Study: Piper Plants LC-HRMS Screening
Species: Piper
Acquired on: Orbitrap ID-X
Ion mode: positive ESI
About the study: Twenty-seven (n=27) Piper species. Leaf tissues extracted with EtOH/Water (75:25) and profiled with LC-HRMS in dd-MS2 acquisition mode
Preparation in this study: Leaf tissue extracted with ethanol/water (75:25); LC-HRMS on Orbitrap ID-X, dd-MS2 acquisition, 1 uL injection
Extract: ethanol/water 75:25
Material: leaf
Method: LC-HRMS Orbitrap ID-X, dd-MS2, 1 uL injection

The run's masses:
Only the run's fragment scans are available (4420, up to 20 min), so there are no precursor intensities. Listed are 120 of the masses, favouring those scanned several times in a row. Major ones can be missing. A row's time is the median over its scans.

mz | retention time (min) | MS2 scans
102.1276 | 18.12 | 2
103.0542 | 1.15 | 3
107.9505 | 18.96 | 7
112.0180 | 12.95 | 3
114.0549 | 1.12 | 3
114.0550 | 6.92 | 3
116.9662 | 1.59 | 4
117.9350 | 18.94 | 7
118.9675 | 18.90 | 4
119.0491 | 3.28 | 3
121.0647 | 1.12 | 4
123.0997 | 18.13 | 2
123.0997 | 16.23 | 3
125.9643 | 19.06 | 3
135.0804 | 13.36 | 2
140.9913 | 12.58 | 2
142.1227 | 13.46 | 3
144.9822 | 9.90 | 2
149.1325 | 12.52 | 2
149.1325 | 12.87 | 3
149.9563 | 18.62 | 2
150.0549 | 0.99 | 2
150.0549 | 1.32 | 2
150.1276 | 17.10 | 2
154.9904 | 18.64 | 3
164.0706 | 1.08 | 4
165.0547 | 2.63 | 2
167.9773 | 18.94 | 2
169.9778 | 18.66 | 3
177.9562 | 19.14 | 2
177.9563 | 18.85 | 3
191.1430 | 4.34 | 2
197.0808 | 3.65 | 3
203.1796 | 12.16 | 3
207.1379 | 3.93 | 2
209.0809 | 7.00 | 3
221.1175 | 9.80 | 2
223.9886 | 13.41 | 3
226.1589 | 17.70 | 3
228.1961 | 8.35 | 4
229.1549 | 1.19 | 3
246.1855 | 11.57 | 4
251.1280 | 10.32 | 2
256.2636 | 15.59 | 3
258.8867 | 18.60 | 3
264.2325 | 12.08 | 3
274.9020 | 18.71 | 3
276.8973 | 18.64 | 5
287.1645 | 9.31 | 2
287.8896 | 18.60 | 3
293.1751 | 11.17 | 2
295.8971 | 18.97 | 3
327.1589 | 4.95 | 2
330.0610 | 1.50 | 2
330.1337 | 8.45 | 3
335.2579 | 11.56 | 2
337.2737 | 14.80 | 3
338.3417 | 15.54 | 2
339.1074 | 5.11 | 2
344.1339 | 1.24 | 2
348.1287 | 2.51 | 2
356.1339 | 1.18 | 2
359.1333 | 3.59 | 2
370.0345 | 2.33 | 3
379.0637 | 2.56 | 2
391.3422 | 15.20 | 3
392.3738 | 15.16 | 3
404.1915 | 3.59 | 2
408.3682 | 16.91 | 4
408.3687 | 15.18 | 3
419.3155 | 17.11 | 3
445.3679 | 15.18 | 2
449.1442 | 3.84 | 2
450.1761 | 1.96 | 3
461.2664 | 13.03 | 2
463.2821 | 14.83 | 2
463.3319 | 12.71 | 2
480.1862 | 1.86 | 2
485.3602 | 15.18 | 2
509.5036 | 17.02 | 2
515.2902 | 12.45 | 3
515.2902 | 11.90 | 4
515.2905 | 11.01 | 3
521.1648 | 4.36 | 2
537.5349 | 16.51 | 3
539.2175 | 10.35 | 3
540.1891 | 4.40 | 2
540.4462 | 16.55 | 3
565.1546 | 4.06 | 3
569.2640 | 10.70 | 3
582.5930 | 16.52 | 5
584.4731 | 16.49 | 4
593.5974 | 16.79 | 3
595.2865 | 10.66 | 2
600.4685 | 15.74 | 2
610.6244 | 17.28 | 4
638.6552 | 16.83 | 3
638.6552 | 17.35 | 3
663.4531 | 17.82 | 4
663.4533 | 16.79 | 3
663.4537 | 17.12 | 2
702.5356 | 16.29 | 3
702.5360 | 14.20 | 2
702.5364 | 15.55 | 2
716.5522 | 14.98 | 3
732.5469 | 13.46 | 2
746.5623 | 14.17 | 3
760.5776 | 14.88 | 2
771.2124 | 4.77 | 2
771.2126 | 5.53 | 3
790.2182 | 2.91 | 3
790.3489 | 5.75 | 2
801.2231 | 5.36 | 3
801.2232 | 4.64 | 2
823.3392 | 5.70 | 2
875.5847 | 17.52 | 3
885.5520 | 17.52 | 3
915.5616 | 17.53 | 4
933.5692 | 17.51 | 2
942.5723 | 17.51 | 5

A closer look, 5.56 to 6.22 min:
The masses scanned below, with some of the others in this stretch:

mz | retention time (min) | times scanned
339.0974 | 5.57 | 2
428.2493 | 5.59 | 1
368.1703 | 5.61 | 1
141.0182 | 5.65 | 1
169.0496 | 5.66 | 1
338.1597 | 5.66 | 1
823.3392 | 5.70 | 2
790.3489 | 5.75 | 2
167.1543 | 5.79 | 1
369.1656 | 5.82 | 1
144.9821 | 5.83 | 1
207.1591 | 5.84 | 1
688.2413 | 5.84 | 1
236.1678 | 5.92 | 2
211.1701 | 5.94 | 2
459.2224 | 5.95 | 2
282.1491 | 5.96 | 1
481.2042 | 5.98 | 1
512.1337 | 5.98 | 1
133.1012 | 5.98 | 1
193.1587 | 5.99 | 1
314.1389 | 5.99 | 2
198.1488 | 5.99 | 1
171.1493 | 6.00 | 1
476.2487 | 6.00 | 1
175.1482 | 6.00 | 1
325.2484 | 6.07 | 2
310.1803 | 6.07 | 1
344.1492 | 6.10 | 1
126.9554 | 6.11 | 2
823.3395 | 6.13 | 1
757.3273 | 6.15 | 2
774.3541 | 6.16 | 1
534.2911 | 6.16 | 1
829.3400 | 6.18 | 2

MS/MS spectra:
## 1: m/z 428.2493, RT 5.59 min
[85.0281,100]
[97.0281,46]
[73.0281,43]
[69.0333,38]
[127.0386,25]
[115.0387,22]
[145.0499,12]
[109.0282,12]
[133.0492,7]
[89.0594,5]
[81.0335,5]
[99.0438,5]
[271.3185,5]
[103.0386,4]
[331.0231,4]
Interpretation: Likely formula C18H34O10 ([M+NH4]+, ion C18H38NO10+).
Candidates for C18H34O10 [M+NH4]+, with the chance of each:
CCCCCCCOC1OC(COC2OCC(O)C(O)C2O)C(O)C(O)C1O (in silico) 0.20
something else 0.80
Peaks:
69.0333 C4H5O+
73.0281 C3H5O2+
81.0335 C5H5O+
85.0281 C4H5O2+
89.0594 C4H9O2+
97.0281 C5H5O2+
99.0438 C5H7O2+
103.0386 C4H7O3+
109.0282 C6H5O2+
115.0387 C5H7O3+
127.0386 C6H7O3+
133.0492 C5H9O4+
145.0499 C6H9O4+

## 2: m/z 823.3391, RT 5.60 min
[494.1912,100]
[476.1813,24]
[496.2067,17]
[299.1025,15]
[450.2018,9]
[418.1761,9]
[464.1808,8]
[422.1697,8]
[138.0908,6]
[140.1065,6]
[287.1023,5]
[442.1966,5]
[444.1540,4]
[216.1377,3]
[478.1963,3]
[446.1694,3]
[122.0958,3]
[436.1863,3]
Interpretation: Small ions: 140.1065 C8H14NO+, 138.0908 C8H12NO+. Formula: undetermined. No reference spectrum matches.

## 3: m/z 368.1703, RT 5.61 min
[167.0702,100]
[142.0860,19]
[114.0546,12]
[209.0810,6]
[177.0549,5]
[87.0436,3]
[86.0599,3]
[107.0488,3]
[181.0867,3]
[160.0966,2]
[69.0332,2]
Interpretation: The ion is C18H26NO7+.
Peaks:
114.0546 C5H8NO2+
142.0860 C7H12NO2+
167.0702 C9H11O3+
177.0549 C10H9O3+
209.0810 C11H13O4+

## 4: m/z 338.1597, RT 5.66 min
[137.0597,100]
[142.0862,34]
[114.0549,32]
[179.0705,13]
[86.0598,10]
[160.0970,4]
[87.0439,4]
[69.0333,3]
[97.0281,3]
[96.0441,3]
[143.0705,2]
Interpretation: The ion is C17H24NO6+.
Peaks:
86.0598 C4H8NO+
114.0549 C5H8NO2+
137.0597 C8H9O2+
142.0862 C7H12NO2+
160.0970 C7H14NO3+
179.0705 C10H11O3+

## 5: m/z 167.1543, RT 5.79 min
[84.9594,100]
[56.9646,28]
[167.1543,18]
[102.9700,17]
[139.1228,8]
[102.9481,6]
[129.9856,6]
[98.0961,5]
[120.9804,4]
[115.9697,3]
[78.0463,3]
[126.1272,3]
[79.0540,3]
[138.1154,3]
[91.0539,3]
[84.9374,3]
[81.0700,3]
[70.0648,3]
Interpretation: Ion formula probably C10H19N2+. The call may need more than this one scan. Much of the strong signal is not assigned to this ion.

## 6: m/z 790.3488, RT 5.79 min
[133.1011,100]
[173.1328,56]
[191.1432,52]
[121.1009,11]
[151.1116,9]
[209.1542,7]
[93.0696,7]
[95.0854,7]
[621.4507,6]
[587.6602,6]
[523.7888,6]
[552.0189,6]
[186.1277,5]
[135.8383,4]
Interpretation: Small ions: 173.1328 C13H17+, 151.1116 C10H15O+, 133.1011 C10H13+, 121.1009 C9H13+, 95.0854 C7H11+, 93.0696 C7H9+. Formula: undetermined. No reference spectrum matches.

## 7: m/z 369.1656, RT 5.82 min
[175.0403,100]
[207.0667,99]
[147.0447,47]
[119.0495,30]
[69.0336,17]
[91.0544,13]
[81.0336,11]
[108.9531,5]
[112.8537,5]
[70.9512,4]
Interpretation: Small ions: 91.0544 C7H7+, 81.0336 C5H5O+, 69.0336 C4H5O+. Formula: undetermined. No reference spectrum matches.

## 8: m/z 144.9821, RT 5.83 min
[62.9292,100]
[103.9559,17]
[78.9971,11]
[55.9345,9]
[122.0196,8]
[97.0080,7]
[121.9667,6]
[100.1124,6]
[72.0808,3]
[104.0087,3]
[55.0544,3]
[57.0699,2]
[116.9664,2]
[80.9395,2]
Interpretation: Reads as inorganic or metal-containing ion.

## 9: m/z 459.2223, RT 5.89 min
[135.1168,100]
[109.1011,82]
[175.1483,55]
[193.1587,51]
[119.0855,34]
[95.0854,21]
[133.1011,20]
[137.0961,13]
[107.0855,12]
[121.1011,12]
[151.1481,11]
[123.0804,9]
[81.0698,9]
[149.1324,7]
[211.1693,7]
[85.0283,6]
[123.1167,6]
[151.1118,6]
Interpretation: [M+H]+ of C22H34O10; a weak lead is CC1=CC(=O)CC(C)(C)C1CCC(C)OC1OC(COC(=O)CC(=O)O)C(O)C(O)C1O or something close to it.
Candidates for C22H34O10 [M+H]+, with the chance of each:
CC1=CC(=O)CC(C)(C)C1CCC(C)OC1OC(COC(=O)CC(=O)O)C(O)C(O)C1O 0.38
something else 0.62
Peaks:
81.0698 C6H9+
85.0283 C4H5O2+
95.0854 C7H11+
107.0855 C8H11+
109.1011 C8H13+
119.0855 C9H11+
121.1011 C9H13+
123.0804 C8H11O+
123.1167 C9H15+
133.1011 C10H13+
135.1168 C10H15+
137.0961 C9H13O+
149.1324 C11H17+
151.1118 C10H15O+
151.1481 C11H19+
175.1483 C13H19+
193.1587 C13H21O+
211.1693 C13H23O2+

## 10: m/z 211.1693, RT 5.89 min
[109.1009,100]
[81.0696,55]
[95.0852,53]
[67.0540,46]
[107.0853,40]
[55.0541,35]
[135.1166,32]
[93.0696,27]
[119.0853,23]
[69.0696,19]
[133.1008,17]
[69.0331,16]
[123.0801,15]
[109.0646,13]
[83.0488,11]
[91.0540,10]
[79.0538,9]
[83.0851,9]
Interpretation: Likely the lipid FA 13:1;O (C13H24O3, [M+H-H2O]+).
Peaks:
55.0541 C4H7+
67.0540 C5H7+
69.0331 C4H5O+
69.0696 C5H9+
79.0538 C6H7+
81.0696 C6H9+
83.0488 C5H7O+
83.0851 C6H11+
91.0540 C7H7+
93.0696 C7H9+
95.0852 C7H11+
107.0853 C8H11+
109.0646 C7H9O+
109.1009 C8H13+
123.0801 C8H11O+ (loss of C5H12O)
133.1008 C10H13+
135.1166 C10H15+ (loss of C3H8O2)

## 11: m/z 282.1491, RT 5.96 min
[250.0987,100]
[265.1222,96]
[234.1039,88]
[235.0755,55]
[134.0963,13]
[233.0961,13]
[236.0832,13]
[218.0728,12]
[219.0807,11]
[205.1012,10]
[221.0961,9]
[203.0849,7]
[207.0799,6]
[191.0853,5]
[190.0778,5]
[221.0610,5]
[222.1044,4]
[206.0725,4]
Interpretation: Likely formula C18H19NO2 ([M+H]+, ion C18H20NO2+).
Peaks:
134.0963 C9H12N+
191.0853 C15H11+ (loss of C3H9NO2)
203.0849 C16H11+
205.1012 C16H13+ (loss of C2H7NO2)
207.0799 C15H11O+ (loss of C3H9NO)
218.0728 C16H10O+•
219.0807 C16H11O+
221.0961 C16H13O+ (loss of C2H7NO)
233.0961 C17H13O+
234.1039 C17H14O+•
236.0832 C16H12O2+•
250.0987 C17H14O2+•
265.1222 C18H17O2+ (loss of NH3)

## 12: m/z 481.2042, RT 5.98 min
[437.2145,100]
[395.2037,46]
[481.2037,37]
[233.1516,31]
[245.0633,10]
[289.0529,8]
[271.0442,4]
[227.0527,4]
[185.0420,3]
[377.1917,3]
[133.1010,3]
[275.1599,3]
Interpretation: Comes out with scan 9, and the two masses fit one molecule, C22H34O10, as [M+H]+ there and [M+Na]+ here. The ion is then C22H34NaO10+.
Candidates for C22H34O10 [M+Na]+, with the chance of each:
CC1=CC(=O)CC(C)(C)C1CCC(C)OC1OC(COC(=O)CC(=O)O)C(O)C(O)C1O 0.35
something else 0.65
Peaks:
233.1516 C13H22NaO2+
245.0633 C8H14NaO7+
271.0442 C11H11O8+
289.0529 C9H14NaO9+
395.2037 C19H32NaO7+ (loss of C3H2O3)
437.2145 C21H34NaO8+ (loss of CO2)
481.2037 C22H34NaO10+ precursor

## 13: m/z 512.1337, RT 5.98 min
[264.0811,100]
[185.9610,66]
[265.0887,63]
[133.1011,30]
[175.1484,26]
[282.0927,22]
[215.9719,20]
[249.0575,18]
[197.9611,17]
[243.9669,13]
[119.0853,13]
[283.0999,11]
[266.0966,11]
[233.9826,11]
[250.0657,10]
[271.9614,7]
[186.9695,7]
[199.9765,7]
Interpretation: Small ions: 133.1011 C10H13+, 119.0853 C9H11+. Ranked ion formulas (unconfirmed): C21H26N3O10S+, score 0.13. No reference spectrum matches.

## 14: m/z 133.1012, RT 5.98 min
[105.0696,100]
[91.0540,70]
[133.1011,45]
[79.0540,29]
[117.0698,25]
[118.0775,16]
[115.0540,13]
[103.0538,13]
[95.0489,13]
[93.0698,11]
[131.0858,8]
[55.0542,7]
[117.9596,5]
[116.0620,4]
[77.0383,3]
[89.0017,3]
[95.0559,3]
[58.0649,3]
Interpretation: The ion is C10H13+.
Peaks:
55.0542 C4H7+ (loss of C6H6)
79.0540 C6H7+ (loss of C4H6)
91.0540 C7H7+ (loss of C3H6)
93.0698 C7H9+ (loss of C3H4)
103.0538 C8H7+ (loss of C2H6)
105.0696 C8H9+ (loss of C2H4)
117.0698 C9H9+ (loss of CH4)
118.0775 C9H10+•
133.1011 C10H13+ precursor

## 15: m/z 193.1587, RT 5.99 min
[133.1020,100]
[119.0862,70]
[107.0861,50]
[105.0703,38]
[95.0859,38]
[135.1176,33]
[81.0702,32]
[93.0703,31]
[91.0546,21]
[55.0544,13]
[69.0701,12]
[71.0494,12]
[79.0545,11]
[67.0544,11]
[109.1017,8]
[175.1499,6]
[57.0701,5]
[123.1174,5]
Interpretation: Appears at about the same time as scan 10, and together they fit one molecule, C13H24O3, as [M+H-H2O]+ there and [M+H-2H2O]+ here. So this ion is probably C13H21O+.
Peaks:
55.0544 C4H7+
57.0701 C4H9+
67.0544 C5H7+
69.0701 C5H9+
71.0494 C4H7O+
79.0545 C6H7+
81.0702 C6H9+
91.0546 C7H7+
93.0703 C7H9+
95.0859 C7H11+ (loss of C6H10O)
105.0703 C8H9+ (loss of C5H12O)
107.0861 C8H11+ (loss of C5H10O)
109.1017 C8H13+ (loss of C5H8O)
119.0862 C9H11+ (loss of C4H10O)
123.1174 C9H15+ (loss of C4H6O)

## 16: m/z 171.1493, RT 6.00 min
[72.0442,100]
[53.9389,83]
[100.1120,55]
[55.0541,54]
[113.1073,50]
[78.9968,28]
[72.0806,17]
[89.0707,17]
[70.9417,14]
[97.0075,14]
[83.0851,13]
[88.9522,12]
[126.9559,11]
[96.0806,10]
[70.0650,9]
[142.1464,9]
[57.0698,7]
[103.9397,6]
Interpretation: Likely formula C9H18N2O ([M+H]+, ion C9H19N2O+).
Peaks:
55.0541 C4H7+
57.0698 C4H9+
70.0650 C4H8N+
72.0442 C3H6NO+ (loss of C6H13N)
72.0806 C4H10N+ (loss of C5H9NO)
83.0851 C6H11+ (loss of C3H8N2O)
89.0707 C3H9N2O+ (loss of C6H10)
96.0806 C6H10N+ (loss of C3H9NO)
100.1120 C6H14N+ (loss of C3H5NO)
113.1073 C6H13N2+ (loss of C3H6O)

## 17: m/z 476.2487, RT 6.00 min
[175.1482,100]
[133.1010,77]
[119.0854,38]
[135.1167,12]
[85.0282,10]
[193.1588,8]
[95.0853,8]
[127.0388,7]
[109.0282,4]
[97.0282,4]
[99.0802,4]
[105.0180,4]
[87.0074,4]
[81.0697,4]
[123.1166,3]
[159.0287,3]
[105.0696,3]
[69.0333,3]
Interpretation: Appears at about the same time as scan 9, and together they fit one molecule, C22H34O10, as [M+H]+ there and [M+NH4]+ here. That would make the ion C22H38NO10+.
Peaks:
85.0282 C4H5O2+
95.0853 C7H11+
97.0282 C5H5O2+
99.0802 C6H11O+
105.0180 C3H5O4+
109.0282 C6H5O2+
119.0854 C9H11+
127.0388 C6H7O3+
133.1010 C10H13+
135.1167 C10H15+
175.1482 C13H19+
193.1588 C13H21O+

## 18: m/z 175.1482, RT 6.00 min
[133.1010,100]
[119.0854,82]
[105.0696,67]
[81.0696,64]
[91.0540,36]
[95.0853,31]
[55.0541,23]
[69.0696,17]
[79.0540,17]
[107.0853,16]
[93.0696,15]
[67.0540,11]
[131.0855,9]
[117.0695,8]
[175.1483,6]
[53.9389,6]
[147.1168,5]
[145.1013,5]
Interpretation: The ion is C13H19+.
Peaks:
55.0541 C4H7+
67.0540 C5H7+
69.0696 C5H9+
79.0540 C6H7+ (loss of C7H12)
81.0696 C6H9+ (loss of C7H10)
91.0540 C7H7+ (loss of C6H12)
93.0696 C7H9+ (loss of C6H10)
95.0853 C7H11+ (loss of C6H8)
105.0696 C8H9+ (loss of C5H10)
107.0853 C8H11+ (loss of C5H8)
117.0695 C9H9+ (loss of C4H10)
119.0854 C9H11+ (loss of C4H8)
131.0855 C10H11+ (loss of C3H8)
133.1010 C10H13+ (loss of C3H6)
145.1013 C11H13+ (loss of C2H6)
147.1168 C11H15+ (loss of C2H4)
175.1483 C13H19+ precursor

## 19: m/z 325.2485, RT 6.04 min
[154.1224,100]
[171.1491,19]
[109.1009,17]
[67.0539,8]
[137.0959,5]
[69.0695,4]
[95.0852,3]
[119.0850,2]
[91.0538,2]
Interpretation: Likely formula C18H32N2O3 ([M+H]+, ion C18H33N2O3+).
Peaks:
67.0539 C5H7+
69.0695 C5H9+
109.1009 C8H13+
137.0959 C9H13O+
154.1224 C9H16NO+
171.1491 C9H19N2O+

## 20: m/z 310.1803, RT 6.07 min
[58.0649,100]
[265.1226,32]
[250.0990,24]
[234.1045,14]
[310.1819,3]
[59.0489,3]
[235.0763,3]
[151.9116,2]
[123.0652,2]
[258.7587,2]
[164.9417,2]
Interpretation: The ion is C20H24NO2+. Class: 6,6a-secoaporphines.
Peaks:
58.0649 C3H8N+
250.0990 C17H14O2+•
265.1226 C18H17O2+ (loss of C2H7N)
310.1819 C20H24NO2+ precursor

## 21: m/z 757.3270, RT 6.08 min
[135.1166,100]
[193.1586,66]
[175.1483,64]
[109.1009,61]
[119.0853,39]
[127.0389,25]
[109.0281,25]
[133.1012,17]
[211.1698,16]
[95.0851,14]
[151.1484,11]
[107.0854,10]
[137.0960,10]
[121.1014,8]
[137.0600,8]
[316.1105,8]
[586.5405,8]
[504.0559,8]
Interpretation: Ion formula probably C36H53O17+. Another ion of the same compound would help confirm this.
Peaks:
95.0851 C7H11+
107.0854 C8H11+
109.0281 C6H5O2+
109.1009 C8H13+
119.0853 C9H11+
121.1014 C9H13+
127.0389 C6H7O3+
133.1012 C10H13+
135.1166 C10H15+
137.0600 C8H9O2+
137.0960 C9H13O+
151.1484 C11H19+
175.1483 C13H19+
193.1586 C13H21O+
211.1698 C13H23O2+

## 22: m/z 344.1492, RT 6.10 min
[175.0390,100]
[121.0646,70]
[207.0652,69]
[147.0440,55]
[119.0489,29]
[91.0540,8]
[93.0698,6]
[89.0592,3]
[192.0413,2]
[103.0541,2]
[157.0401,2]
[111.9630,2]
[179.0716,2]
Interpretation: Level 2: N-trans-Sinapoyltyramine | C19H21NO5 | [M+H]+ | COc1cc(C=CC(=O)NCCc2ccc(O)cc2)cc(OC)c1O No standard was run, so an isomer is possible.
Peaks:
91.0540 C7H7+ benzyl/tropylium
93.0698 C7H9+
103.0541 C8H7+
119.0489 C8H7O+
121.0646 C8H9O+ from *CCc1ccc(O)cc1
147.0440 C9H7O2+ coumaroyl acylium
175.0390 C10H7O3+
207.0652 C11H11O4+ from *C(=O)C=Cc1cc(OC)c(O)c(OC)c1

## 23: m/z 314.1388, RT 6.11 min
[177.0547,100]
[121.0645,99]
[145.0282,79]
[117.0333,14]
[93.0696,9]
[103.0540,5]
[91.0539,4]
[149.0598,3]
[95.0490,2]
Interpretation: Level 2: feruloyltyramine | C18H19NO4 | [M+H]+ | COc1cc(C=CC(=O)NCCc2ccc(O)cc2)ccc1O.
Peaks:
91.0539 C7H7+ benzyl/tropylium
93.0696 C7H9+
95.0490 C6H7O+ from *c1ccc(O)cc1
103.0540 C8H7+
117.0333 C8H5O+
121.0645 C8H9O+ from *CCc1ccc(O)cc1
145.0282 C9H5O2+
149.0598 C9H9O2+ from *C=Cc1ccc(O)c(OC)c1
177.0547 C10H9O3+ feruloyl acylium

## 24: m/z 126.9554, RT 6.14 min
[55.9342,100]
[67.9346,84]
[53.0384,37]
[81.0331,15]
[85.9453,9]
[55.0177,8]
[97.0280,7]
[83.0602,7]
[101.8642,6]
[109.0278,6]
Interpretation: Formula: undetermined. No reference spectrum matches.

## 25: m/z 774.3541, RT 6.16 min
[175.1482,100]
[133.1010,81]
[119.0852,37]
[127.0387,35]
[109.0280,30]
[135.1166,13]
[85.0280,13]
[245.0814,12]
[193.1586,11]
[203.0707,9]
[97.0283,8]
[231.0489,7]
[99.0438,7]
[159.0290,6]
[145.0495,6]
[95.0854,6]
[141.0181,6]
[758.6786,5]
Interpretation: Likely formula C36H52O17 ([M+NH4]+, ion C36H56NO17+).
Peaks:
85.0280 C4H5O2+
95.0854 C7H11+
97.0283 C5H5O2+
99.0438 C5H7O2+
109.0280 C6H5O2+
119.0852 C9H11+
127.0387 C6H7O3+
133.1010 C10H13+
135.1166 C10H15+
141.0181 C6H5O4+
145.0495 C6H9O4+
159.0290 C6H7O5+
175.1482 C13H19+
193.1586 C13H21O+
203.0707 C12H11O3+
231.0489 C9H11O7+
245.0814 C14H13O4+

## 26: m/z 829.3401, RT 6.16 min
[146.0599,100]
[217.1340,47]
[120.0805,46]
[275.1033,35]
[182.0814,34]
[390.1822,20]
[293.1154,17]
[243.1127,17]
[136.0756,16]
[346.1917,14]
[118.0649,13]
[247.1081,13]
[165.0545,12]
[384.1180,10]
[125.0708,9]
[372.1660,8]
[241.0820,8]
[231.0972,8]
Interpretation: Small ions: 136.0756 C8H10NO+, 125.0708 C6H9N2O+, 120.0805 C8H10N+, 118.0649 C8H8N+. Possible markers: 136.0756 (tyrosine immonium), 120.0805 (phenylalanine immonium). Formula: undetermined. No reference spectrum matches.

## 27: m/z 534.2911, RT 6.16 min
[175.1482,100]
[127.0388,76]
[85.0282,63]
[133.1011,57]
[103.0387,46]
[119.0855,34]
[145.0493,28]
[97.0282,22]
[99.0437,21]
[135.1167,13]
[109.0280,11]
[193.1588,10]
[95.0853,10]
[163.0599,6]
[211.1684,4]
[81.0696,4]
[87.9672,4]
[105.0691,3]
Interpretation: Likely formula C25H40O11 ([M+NH4]+, ion C25H44NO11+).
Peaks:
81.0696 C6H9+
85.0282 C4H5O2+
95.0853 C7H11+
97.0282 C5H5O2+
99.0437 C5H7O2+
103.0387 C4H7O3+
109.0280 C6H5O2+
119.0855 C9H11+
127.0388 C6H7O3+
133.1011 C10H13+
135.1167 C10H15+
145.0493 C6H9O4+
163.0599 C6H11O5+
175.1482 C13H19+
193.1588 C13H21O+
211.1684 C13H23O2+

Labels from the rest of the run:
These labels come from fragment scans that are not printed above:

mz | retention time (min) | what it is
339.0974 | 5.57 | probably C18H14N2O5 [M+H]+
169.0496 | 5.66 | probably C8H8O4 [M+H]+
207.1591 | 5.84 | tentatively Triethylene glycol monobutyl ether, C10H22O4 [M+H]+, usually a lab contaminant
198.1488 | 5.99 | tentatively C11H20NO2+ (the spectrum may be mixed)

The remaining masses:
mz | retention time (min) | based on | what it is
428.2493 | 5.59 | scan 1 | probably C18H34O10 [M+NH4]+
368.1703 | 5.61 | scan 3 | C18H26NO7+
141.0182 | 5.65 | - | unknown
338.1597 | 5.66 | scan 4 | C17H24NO6+
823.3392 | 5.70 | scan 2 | unknown
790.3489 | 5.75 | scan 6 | unknown
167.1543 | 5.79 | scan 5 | tentatively C10H19N2+ (the spectrum may be mixed)
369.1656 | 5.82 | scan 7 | unknown
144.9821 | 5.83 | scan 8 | probably an inorganic or metal-containing ion
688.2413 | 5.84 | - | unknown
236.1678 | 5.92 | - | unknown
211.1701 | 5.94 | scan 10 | likely FA 13:1;O, C13H24O3 [M+H-H2O]+
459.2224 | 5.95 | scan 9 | tentatively CC1=CC(=O)CC(C)(C)C1CCC(C)OC1OC(COC(=O)CC(=O)O)C(O)C(O)C1O or an isomer, C22H34O10 [M+H]+
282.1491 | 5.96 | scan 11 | probably C18H19NO2 [M+H]+
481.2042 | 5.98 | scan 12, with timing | probably [M+Na]+ of the molecule that gives 459.2224 (C22H34O10)
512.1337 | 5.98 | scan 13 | unknown
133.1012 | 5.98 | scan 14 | C10H13+
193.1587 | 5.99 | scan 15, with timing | probably [M+H-2H2O]+ of the molecule that gives 211.1701 (likely FA 13:1;O)
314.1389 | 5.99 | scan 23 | putatively feruloyltyramine, C18H19NO4 [M+H]+
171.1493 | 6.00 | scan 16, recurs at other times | probably C9H18N2O [M+H]+ (perhaps background, or a peak's tail)
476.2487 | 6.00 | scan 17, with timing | probably [M+NH4]+ of the molecule that gives 459.2224 (C22H34O10)
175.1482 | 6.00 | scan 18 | C13H19+
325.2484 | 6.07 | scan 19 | probably C18H32N2O3 [M+H]+
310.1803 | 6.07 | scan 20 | C20H24NO2+
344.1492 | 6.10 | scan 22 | putatively N-trans-Sinapoyltyramine, C19H21NO5 [M+H]+
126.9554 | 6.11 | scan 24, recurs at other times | unknown (perhaps background, or a peak's tail)
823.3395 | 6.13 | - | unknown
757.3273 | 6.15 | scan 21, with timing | probably [M+H]+ of the molecule that gives 774.3541 (C36H52O17)
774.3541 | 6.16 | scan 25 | probably C36H52O17 [M+NH4]+
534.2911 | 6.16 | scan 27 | probably C25H40O11 [M+NH4]+
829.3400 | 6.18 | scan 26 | unknown

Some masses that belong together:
- At 5.94 min, 2 masses probably come from one molecule, likely FA 13:1;O (C13H24O3): 211.1701 [M+H-H2O]+ and 193.1587 [M+H-2H2O]+.
- At 5.95 min, 3 masses probably come from one molecule, tentatively CC1=CC(=O)CC(C)(C)C1CCC(C)OC1OC(COC(=O)CC(=O)O)C(O)C(O)C1O or an isomer (C22H34O10): 459.2224 [M+H]+, 481.2042 [M+Na]+ and 476.2487 [M+NH4]+.
- At 6.16 min, 2 masses probably come from one molecule, C36H52O17: 774.3541 [M+NH4]+ and 757.3273 [M+H]+.